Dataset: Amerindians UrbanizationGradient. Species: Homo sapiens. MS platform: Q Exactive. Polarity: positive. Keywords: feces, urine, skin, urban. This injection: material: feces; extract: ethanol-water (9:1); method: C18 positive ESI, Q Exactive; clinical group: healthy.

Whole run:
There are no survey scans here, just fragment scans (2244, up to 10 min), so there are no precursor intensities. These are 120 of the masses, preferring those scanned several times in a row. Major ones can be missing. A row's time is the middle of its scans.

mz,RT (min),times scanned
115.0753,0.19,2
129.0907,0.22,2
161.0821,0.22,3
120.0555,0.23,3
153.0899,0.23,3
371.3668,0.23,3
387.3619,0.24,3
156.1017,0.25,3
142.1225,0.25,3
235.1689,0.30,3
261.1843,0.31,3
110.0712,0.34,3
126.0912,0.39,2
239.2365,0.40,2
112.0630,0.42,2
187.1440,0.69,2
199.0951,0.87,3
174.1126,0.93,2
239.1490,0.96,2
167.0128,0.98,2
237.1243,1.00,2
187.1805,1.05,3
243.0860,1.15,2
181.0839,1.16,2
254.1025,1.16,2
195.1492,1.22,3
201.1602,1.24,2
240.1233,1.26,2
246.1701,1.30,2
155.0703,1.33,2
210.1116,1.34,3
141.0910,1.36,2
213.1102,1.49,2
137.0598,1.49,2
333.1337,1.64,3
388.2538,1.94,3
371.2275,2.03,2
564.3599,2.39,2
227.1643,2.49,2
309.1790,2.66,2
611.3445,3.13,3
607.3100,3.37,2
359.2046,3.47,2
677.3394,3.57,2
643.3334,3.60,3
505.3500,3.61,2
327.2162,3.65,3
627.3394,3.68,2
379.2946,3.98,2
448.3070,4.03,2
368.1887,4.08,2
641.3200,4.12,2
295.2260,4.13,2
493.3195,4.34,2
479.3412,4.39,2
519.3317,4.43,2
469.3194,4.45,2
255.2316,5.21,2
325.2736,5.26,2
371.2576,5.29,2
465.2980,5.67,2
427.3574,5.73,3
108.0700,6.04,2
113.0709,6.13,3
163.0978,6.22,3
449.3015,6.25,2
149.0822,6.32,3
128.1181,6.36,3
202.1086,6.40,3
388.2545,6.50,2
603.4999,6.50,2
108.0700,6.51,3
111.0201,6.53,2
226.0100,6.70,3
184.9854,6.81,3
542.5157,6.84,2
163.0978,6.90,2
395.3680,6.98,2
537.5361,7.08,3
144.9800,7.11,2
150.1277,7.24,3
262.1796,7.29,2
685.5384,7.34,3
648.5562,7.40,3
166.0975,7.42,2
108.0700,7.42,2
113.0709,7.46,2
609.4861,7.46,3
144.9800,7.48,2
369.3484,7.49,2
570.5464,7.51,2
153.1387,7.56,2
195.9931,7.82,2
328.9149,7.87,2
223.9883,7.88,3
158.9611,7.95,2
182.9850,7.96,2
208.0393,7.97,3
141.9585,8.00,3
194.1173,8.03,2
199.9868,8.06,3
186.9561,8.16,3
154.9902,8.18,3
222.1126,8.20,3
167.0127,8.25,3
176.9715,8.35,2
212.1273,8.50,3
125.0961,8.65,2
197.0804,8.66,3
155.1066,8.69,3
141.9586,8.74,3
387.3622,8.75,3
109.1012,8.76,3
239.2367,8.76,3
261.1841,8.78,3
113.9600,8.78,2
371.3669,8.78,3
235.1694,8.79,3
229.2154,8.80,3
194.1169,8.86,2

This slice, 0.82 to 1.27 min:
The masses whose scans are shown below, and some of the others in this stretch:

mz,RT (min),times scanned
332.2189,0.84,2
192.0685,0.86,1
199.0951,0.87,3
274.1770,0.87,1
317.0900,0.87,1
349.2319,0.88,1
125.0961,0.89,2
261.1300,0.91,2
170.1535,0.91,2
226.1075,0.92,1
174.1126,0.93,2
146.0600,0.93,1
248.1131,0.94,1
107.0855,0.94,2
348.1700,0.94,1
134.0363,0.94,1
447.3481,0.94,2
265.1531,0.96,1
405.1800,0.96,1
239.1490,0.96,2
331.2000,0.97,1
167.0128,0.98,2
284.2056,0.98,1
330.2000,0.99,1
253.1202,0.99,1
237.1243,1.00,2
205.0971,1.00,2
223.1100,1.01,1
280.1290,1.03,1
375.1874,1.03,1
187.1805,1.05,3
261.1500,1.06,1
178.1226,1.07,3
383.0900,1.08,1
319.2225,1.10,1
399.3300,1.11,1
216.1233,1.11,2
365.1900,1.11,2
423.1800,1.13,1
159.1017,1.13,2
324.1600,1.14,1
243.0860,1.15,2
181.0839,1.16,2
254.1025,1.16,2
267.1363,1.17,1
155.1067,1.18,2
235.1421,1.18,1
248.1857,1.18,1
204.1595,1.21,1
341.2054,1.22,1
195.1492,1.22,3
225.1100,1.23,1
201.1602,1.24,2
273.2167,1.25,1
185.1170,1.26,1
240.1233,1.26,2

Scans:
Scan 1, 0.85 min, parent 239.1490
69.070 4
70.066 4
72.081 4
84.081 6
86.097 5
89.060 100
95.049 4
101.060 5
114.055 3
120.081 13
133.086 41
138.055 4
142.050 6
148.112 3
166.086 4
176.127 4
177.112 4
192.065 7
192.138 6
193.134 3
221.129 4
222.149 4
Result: By mass alone: 120.081 C8H10N+, 89.060 C4H9O2+, 84.081 C5H10N+. Commonly read as 89.060 (polyethylene glycol unit), though other structures fit. Candidate ion formulas, none certain: C10H23O6+ 0.24. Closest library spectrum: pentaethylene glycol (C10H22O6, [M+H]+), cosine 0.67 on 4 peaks; too weak to name it.

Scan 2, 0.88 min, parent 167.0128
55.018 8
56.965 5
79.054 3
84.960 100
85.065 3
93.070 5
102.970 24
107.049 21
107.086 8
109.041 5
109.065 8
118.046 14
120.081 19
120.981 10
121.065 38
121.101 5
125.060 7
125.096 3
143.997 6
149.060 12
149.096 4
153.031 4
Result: Reads as calcium adduct ion (CaC5H7N2O2+). This scan alone may not settle the call.

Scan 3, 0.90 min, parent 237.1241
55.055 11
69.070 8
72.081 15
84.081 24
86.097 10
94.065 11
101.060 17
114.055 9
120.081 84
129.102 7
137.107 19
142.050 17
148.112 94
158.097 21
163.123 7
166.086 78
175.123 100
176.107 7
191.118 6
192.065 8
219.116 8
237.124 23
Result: Ion C12H17N2O3+, likely [M+H]+ of C12H16N2O3; structure open.
Ranked candidates for C12H16N2O3 [M+H]+:
- 17% Ala-phe, CC(N)C(=O)NC(Cc1ccccc1)C(=O)O
- 83% none of these
Peaks:
- 55.055 = C4H7+
- 69.070 = C5H9+
- 72.081 = C4H10N+
- 84.081 = C5H10N+
- 86.097 = C5H12N+
- 94.065 = C6H8N+
- 101.060 = C5H9O2+
- 114.055 = C5H8NO2+
- 120.081 = C8H10N+
- 129.102 = C6H13N2O+
- 137.107 = C8H13N2+
- 142.050 = C6H8NO3+
- 148.112 = C10H14N+
- 158.097 = C11H12N+
- 163.123 = C10H15N2+
- 166.086 = C9H12NO2+
- 175.123 = C11H15N2+
- 176.107 = C11H14NO+
- 191.118 = C11H15N2O+
- 192.065 = C10H10NO3+
- 237.124 = C12H17N2O3+ precursor

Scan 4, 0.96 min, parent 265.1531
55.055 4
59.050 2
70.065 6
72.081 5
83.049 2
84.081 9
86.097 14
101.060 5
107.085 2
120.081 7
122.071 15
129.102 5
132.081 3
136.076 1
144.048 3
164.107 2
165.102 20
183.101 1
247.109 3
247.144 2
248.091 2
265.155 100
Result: Ion C14H21N2O3+, likely [M+H]+ of C14H20N2O3; structure open.
Peaks:
- 55.055 = C4H7+
- 59.050 = C3H7O+
- 70.065 = C4H8N+
- 72.081 = C4H10N+
- 83.049 = C5H7O+
- 84.081 = C5H10N+
- 86.097 = C5H12N+
- 101.060 = C5H9O2+
- 107.085 = C8H11+
- 120.081 = C8H10N+
- 129.102 = C6H13N2O+
- 132.081 = C9H10N+
- 136.076 = C8H10NO+
- 164.107 = C10H14NO+
- 165.102 = C9H13N2O+
- 183.101 = C10H15O3+
- 247.144 = C14H19N2O2+
- 265.155 = C14H21N2O3+ precursor

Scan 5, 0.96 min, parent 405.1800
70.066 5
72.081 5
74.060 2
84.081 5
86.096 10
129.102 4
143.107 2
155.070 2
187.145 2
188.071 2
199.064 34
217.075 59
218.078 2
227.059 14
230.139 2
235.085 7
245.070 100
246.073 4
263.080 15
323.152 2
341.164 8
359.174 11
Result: Mass differences fit CH2O2 to 359.174. Candidate ion formulas, none certain: C24H25N2O4+ 0.86; C16H29N4O6S+ 0.11. If right, neutral C24H24N2O4, [M+H]+. Under C24H25N2O4+: assigned product ions: 359.174 C23H23N2O2+, 341.164 C23H21N2O+, 263.080 C16H11N2O2+, 245.070 C16H9N2O+, 235.085 C15H11N2O+, 217.075 C15H9N2+, 129.102 C6H13N2O+, 86.096 C5H12N+, 84.081 C5H10N+, 72.081 C4H10N+, 70.066 C4H8N+. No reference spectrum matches.

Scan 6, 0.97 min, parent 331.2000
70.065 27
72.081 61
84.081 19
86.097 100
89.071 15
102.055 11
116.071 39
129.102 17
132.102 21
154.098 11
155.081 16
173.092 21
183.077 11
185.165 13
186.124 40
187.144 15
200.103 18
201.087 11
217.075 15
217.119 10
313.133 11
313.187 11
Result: Candidate ion formulas, none certain: C19H27N2O3+ 0.60. If right, neutral C19H26N2O3, [M+H]+. Under C19H27N2O3+: peaks explained: 187.144 C9H19N2O2+, 185.165 C10H21N2O+, 183.077 C8H11N2O3+, 173.092 C7H13N2O3+, 155.081 C7H11N2O2+, 132.102 C6H14NO2+, 129.102 C6H13N2O+, 116.071 C5H10NO2+, 102.055 C4H8NO2+, 89.071 C3H9N2O+, 86.097 C5H12N+, 84.081 C5H10N+, 72.081 C4H10N+, 70.065 C4H8N+. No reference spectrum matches.

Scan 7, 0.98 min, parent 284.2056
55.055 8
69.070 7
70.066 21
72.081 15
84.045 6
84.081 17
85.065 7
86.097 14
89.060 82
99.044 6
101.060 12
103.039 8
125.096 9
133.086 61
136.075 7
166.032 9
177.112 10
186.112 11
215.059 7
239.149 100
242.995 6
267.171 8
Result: Ion formula C12H30NO6+; adduct and structure open. Likely class: Organooxygen compounds. This scan alone may not settle the call.
Peaks:
- 55.055 = C4H7+
- 69.070 = C5H9+
- 85.065 = C5H9O+
- 89.060 = C4H9O2+
- 99.044 = C5H7O2+
- 101.060 = C5H9O2+
- 103.039 = C4H7O3+
- 125.096 = C8H13O+
- 133.086 = C6H13O3+
- 186.112 = C9H16NO3+
- 239.149 = C10H23O6+

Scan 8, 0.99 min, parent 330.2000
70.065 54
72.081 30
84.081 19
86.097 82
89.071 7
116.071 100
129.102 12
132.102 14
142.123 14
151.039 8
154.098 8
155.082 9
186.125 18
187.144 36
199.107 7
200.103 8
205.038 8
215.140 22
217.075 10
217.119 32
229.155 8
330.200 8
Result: [M+H]+ of C15H27N3O5; a weak lead is Ile-Thr-Pro, CCC(C)C(N)C(=O)NC(C(=O)N1CCCC1C(=O)O)C(C)O or something close to it.
Ranked candidates for C15H27N3O5 [M+H]+:
- 9% Ile-Thr-Pro, CCC(C)C(N)C(=O)NC(C(=O)N1CCCC1C(=O)O)C(C)O
- 7% Leu-Thr-Pro, CC(C)CC(N)C(=O)NC(C(=O)N1CCCC1C(=O)O)C(C)O
- 84% none of these
Peaks:
- 70.065 = C4H8N+
- 72.081 = C4H10N+
- 84.081 = C5H10N+
- 86.097 = C5H12N+
- 89.071 = C3H9N2O+
- 116.071 = C5H10NO2+
- 129.102 = C6H13N2O+
- 132.102 = C6H14NO2+
- 142.123 = C8H16NO+
- 151.039 = C8H7O3+
- 154.098 = C7H12N3O+
- 155.082 = C7H11N2O2+
- 186.125 = C8H16N3O2+
- 187.144 = C9H19N2O2+
- 199.107 = C9H15N2O3+
- 200.103 = C8H14N3O3+
- 215.140 = C10H19N2O3+
- 217.119 = C9H17N2O4+
- 229.155 = C11H21N2O3+
- 330.200 = C15H28N3O5+ precursor

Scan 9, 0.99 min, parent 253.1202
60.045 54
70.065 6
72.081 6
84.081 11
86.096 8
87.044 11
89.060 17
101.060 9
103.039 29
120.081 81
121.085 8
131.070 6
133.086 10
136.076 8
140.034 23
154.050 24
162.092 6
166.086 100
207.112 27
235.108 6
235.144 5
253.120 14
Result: [M+H]+ of C12H16N2O4; a weak lead is Ser-phe, NC(CO)C(=O)NC(Cc1ccccc1)C(=O)O or something close to it.
Peaks:
- 60.045 = C2H6NO+
- 70.065 = C4H8N+
- 72.081 = C4H10N+
- 84.081 = C5H10N+
- 86.096 = C5H12N+
- 87.044 = C4H7O2+
- 89.060 = C4H9O2+
- 101.060 = C5H9O2+
- 103.039 = C4H7O3+
- 120.081 = C8H10N+
- 131.070 = C6H11O3+
- 133.086 = C6H13O3+
- 136.076 = C8H10NO+
- 140.034 = C6H6NO3+
- 154.050 = C7H8NO3+
- 162.092 = C10H12NO+
- 166.086 = C9H12NO2+
- 207.112 = C11H15N2O2+
- 235.108 = C12H15N2O3+
- 253.120 = C12H17N2O4+ precursor

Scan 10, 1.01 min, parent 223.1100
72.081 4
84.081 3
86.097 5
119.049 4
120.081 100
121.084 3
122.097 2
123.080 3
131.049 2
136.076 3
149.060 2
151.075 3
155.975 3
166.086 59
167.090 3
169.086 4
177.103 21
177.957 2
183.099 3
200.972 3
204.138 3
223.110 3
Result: [M+H]+ of C11H14N2O3; a weak lead is Glycyl-phenylalanine, NCC(=O)NC(Cc1ccccc1)C(=O)O or something close to it.
Ranked candidates for C11H14N2O3 [M+H]+:
- 11% Glycyl-phenylalanine, NCC(=O)NC(Cc1ccccc1)C(=O)O
- 89% none of these
Peaks:
- 72.081 = C4H10N+
- 86.097 = C5H12N+
- 120.081 = C8H10N+
- 166.086 = C9H12NO2+
- 169.086 = C9H13O3+
- 177.103 = C10H13N2O+
- 223.110 = C11H15N2O3+ precursor

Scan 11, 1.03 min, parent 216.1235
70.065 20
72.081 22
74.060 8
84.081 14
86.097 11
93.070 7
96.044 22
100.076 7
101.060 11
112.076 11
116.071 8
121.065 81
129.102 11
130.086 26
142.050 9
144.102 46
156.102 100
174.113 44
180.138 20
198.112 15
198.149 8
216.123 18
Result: Ion C10H18NO4+, likely [M+H]+ of C10H17NO4; structure open.
Peaks:
- 70.065 = C4H8N+
- 72.081 = C4H10N+
- 74.060 = C3H8NO+
- 84.081 = C5H10N+
- 86.097 = C5H12N+
- 93.070 = C7H9+
- 96.044 = C5H6NO+
- 100.076 = C5H10NO+
- 101.060 = C5H9O2+
- 112.076 = C6H10NO+
- 116.071 = C5H10NO2+
- 121.065 = C8H9O+
- 130.086 = C6H12NO2+
- 142.050 = C6H8NO3+
- 144.102 = C7H14NO2+
- 156.102 = C8H14NO2+
- 174.113 = C8H16NO3+
- 198.112 = C10H16NO3+
- 216.123 = C10H18NO4+ precursor

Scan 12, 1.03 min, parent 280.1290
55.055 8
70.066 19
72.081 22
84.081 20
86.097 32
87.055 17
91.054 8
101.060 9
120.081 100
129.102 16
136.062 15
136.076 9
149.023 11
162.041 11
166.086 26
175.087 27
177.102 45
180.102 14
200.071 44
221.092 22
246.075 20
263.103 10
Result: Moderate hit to asparaginyl-phenylalanine, NC(=O)CC(N)C(=O)NC(Cc1ccccc1)C(=O)O; C13H17N3O4 as [M+H]+. The formula is firmer than the structure.
Peaks:
- 70.066 = C4H8N+
- 72.081 = C4H10N+
- 84.081 = C5H10N+
- 86.097 = C5H12N+
- 87.055 = C3H7N2O+
- 91.054 = C7H7+
- 120.081 = C8H10N+
- 149.023 = C8H5O3+
- 166.086 = C9H12NO2+
- 175.087 = C10H11N2O+
- 177.102 = C10H13N2O+
- 200.071 = C12H10NO2+
- 221.092 = C11H13N2O3+
- 263.103 = C13H15N2O4+

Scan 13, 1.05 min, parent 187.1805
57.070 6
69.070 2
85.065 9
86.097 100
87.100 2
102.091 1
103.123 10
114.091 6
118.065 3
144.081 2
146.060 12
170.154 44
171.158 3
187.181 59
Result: Ion formula C10H23N2O+; adduct and structure open.
Peaks:
- 57.070 = C4H9+
- 85.065 = C5H9O+
- 86.097 = C5H12N+
- 103.123 = C5H15N2+
- 114.091 = C6H12NO+
- 170.154 = C10H20NO+
- 187.181 = C10H23N2O+ precursor

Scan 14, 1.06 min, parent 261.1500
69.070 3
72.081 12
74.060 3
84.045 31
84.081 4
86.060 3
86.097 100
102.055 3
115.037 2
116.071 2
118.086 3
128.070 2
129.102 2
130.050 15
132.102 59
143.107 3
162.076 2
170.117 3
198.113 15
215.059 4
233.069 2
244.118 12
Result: By mass alone: 72.081 C4H10N+. Formula: undetermined. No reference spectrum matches.

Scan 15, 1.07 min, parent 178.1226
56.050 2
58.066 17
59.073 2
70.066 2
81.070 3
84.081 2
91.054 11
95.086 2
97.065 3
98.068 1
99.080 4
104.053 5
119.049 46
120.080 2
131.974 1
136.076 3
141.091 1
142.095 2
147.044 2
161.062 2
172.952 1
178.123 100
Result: Ion formula C11H16NO+; adduct and structure open.
Ranked candidates for C11H16NO [M]+:
- 16% (2-formylphenyl)methyl-trimethylazanium, C[N+](C)(C)Cc1ccccc1C=O
- 9% trimethyl(phenacyl)azanium, C[N+](C)(C)CC(=O)c1ccccc1
- 6% (3-formylphenyl)methyl-trimethylazanium, C[N+](C)(C)Cc1cccc(C=O)c1
- 69% none of these
Peaks:
- 56.050 = C3H6N+
- 58.066 = C3H8N+
- 81.070 = C6H9+
- 84.081 = C5H10N+
- 91.054 = C7H7+
- 97.065 = C6H9O+
- 99.080 = C6H11O+
- 119.049 = C8H7O+
- 136.076 = C8H10NO+
- 178.123 = C11H16NO+ precursor

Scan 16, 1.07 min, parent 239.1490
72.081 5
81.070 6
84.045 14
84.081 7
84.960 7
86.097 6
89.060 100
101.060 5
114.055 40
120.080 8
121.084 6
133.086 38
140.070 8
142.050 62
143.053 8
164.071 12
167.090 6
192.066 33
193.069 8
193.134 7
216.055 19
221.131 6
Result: Likely pentaethylene glycol, OCCOCCOCCOCCOCCO or a close isomer (C10H22O6, [M+H]+). Much of the strong signal is not assigned to this ion.

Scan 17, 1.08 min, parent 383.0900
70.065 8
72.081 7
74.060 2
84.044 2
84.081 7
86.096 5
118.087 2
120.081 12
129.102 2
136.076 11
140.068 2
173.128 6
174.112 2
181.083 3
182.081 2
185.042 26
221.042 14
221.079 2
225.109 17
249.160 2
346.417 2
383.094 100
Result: By mass alone: 120.081 C8H10N+, 118.087 C5H12NO2+, 86.096 C5H12N+, 84.081 C5H10N+, 84.044 C4H6NO+, 74.060 C3H8NO+, 72.081 C4H10N+, 70.065 C4H8N+. Commonly read as 120.081 (phenylalanine immonium), 86.096 (leucine or isoleucine immonium), 84.081 (lysine or pipecolate immonium), though other structures fit. Formula: undetermined. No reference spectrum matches.

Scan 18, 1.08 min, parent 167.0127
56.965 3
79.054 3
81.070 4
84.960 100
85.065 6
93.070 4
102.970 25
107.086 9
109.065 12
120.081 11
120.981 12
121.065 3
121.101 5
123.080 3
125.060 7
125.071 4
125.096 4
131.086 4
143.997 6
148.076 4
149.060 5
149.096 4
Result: Reads as calcium adduct ion (CaC5H7N2O2+). This scan alone may not settle the call.

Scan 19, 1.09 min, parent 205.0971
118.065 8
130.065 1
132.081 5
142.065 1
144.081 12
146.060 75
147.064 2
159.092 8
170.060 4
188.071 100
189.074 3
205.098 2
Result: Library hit: Tryptophan; C11H12N2O2; [M+H]+; c1ccc2[nH]cc(CC(N)C(=O)O)c2c1. Could also be O=C(O)CNCc1c[nH]c2ccccc12.
Peaks:
- 118.065 = C8H8N+
- 130.065 = C9H8N+
- 132.081 = C9H10N+
- 142.065 = C10H8N+
- 144.081 = C10H10N+
- 146.060 = C9H8NO+
- 159.092 = C10H11N2+
- 170.060 = C11H8NO+
- 188.071 = C11H10NO2+
- 205.098 = C11H13N2O2+ precursor

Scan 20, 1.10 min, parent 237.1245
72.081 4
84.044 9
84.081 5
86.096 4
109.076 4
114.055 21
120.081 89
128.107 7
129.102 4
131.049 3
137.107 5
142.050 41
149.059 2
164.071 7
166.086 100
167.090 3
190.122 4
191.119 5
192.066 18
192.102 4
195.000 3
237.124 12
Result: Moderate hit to Ala-phe, OC(=O)C(Cc1ccccc1)NC(=O)C(C)N; C12H16N2O3 as [M+H]+. The formula is firmer than the structure.
Peaks:
- 120.081 = C8H10N+
- 131.049 = C9H7O+
- 149.059 = C9H9O2+
- 166.086 = C9H12NO2+
- 191.119 = C11H15N2O+
- 237.124 = C12H17N2O3+ precursor

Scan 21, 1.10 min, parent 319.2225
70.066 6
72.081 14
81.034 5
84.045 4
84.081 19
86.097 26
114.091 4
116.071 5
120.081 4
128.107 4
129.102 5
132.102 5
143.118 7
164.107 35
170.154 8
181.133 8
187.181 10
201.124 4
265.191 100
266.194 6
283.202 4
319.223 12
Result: Mass differences fit 3 H2O to 265.191, C5H8O4 to 187.181. By mass alone: 86.097 C5H12N+, 84.081 C5H10N+, 72.081 C4H10N+, 70.066 C4H8N+. Commonly read as 86.097 (leucine or isoleucine immonium), 84.081 (lysine or pipecolate immonium), though other structures fit. Candidate ion formulas, none certain: C15H31N2O5+ 0.38. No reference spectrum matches.

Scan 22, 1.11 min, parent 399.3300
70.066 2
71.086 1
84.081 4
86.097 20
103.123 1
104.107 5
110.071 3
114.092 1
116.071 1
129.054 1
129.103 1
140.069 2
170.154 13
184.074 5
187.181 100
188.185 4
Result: By mass alone: 104.107 C5H14NO+, 86.097 C5H12N+. Candidate ion formulas, none certain: C21H43N4O3+ 0.08. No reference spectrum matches.

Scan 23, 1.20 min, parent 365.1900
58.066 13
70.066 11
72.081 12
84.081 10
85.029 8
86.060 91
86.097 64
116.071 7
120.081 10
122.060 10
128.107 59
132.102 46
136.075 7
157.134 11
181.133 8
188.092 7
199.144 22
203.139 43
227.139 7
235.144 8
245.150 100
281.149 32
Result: Ion C15H29N2O8+, likely [M+H]+ of C15H28N2O8; structure open.
Peaks:
- 58.066 = C3H8N+
- 70.066 = C4H8N+
- 72.081 = C4H10N+
- 84.081 = C5H10N+
- 85.029 = C4H5O2+
- 86.060 = C4H8NO+
- 86.097 = C5H12N+
- 116.071 = C5H10NO2+
- 120.081 = C8H10N+
- 122.060 = C7H8NO+
- 128.107 = C7H14NO+
- 132.102 = C6H14NO2+
- 136.075 = C8H10NO+
- 157.134 = C8H17N2O+
- 181.133 = C10H17N2O+
- 188.092 = C8H14NO4+
- 199.144 = C10H19N2O2+
- 203.139 = C9H19N2O3+
- 227.139 = C11H19N2O3+
- 235.144 = C13H19N2O2+
- 245.150 = C11H21N2O4+
- 281.149 = C14H21N2O4+

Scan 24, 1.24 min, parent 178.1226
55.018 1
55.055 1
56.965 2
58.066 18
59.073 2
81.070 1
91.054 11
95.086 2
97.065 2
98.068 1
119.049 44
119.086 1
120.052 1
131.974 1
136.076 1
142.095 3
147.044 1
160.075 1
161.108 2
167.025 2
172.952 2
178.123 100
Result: Ion formula C11H16NO+; adduct and structure open.
Ranked candidates for C11H16NO [M]+:
- 16% (2-formylphenyl)methyl-trimethylazanium, C[N+](C)(C)Cc1ccccc1C=O
- 9% trimethyl(phenacyl)azanium, C[N+](C)(C)CC(=O)c1ccccc1
- 6% (3-formylphenyl)methyl-trimethylazanium, C[N+](C)(C)Cc1cccc(C=O)c1
- 69% none of these
Peaks:
- 58.066 = C3H8N+
- 91.054 = C7H7+
- 119.049 = C8H7O+
- 178.123 = C11H16NO+ precursor

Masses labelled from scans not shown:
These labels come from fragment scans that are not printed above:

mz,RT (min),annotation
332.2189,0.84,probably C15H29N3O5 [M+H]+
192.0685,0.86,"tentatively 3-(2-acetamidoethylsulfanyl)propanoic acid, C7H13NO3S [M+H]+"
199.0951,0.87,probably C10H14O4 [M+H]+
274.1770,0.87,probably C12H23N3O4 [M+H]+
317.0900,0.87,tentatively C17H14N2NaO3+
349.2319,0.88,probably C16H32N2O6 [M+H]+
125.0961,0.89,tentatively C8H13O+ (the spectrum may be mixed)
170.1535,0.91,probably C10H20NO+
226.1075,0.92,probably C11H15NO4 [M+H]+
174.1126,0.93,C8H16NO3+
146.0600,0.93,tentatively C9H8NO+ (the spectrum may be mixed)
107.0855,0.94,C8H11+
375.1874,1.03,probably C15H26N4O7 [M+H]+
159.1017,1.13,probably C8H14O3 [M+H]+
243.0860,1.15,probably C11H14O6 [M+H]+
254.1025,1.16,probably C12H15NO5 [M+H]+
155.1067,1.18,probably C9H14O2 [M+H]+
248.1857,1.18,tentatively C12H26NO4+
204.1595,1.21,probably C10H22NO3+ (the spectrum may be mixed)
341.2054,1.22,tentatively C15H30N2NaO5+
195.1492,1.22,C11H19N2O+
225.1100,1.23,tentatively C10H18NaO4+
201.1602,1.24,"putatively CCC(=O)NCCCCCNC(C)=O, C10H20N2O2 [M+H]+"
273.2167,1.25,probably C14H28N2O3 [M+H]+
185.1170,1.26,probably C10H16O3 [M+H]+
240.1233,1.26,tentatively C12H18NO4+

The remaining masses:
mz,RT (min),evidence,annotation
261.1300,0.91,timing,"probably [M+Na]+ of the molecule that gives 239.1490 (likely pentaethylene glycol or an isomer), usually a lab contaminant"
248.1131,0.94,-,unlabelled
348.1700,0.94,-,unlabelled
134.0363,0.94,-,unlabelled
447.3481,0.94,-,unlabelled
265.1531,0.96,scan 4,probably C14H20N2O3 [M+H]+
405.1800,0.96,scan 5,unlabelled
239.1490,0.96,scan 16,"likely pentaethylene glycol or an isomer, C10H22O6 [M+H]+ (the spectrum may be mixed), usually a lab contaminant"
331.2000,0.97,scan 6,unlabelled
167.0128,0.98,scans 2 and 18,probably a calcium adduct ion
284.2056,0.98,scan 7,probably C12H30NO6+
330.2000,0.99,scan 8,"tentatively Ile-Thr-Pro or an isomer, C15H27N3O5 [M+H]+"
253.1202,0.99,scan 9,"tentatively Ser-phe or an isomer, C12H16N2O4 [M+H]+"
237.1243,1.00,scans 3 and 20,"tentatively Ala-phe or an isomer, C12H16N2O3 [M+H]+"
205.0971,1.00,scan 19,"putatively Tryptophan or an isomer, C11H12N2O2 [M+H]+"
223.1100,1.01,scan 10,"tentatively Glycyl-phenylalanine or an isomer, C11H14N2O3 [M+H]+"
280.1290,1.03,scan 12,"tentatively asparaginyl-phenylalanine or an isomer, C13H17N3O4 [M+H]+"
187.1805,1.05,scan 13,C10H23N2O+
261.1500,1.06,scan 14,unlabelled
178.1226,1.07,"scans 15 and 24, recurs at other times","C11H16NO+ (perhaps background, or a peak's tail)"
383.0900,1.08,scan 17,unlabelled
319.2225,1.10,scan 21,unlabelled
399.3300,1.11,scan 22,unlabelled
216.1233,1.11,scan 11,probably C10H17NO4 [M+H]+
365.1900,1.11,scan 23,probably C15H28N2O8 [M+H]+
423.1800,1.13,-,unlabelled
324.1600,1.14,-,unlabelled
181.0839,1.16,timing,probably [M+Na]+ of the molecule that gives 159.1017 (C8H14O3)
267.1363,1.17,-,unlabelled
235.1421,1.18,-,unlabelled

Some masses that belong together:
- At 0.96 min, 2 masses probably come from one molecule, likely pentaethylene glycol or an isomer (C10H22O6), usually a lab contaminant: 239.1490 [M+H]+ and 261.1300 [M+Na]+.
- At 1.13 min, 2 masses probably come from one molecule, C8H14O3: 159.1017 [M+H]+ and 181.0839 [M+Na]+.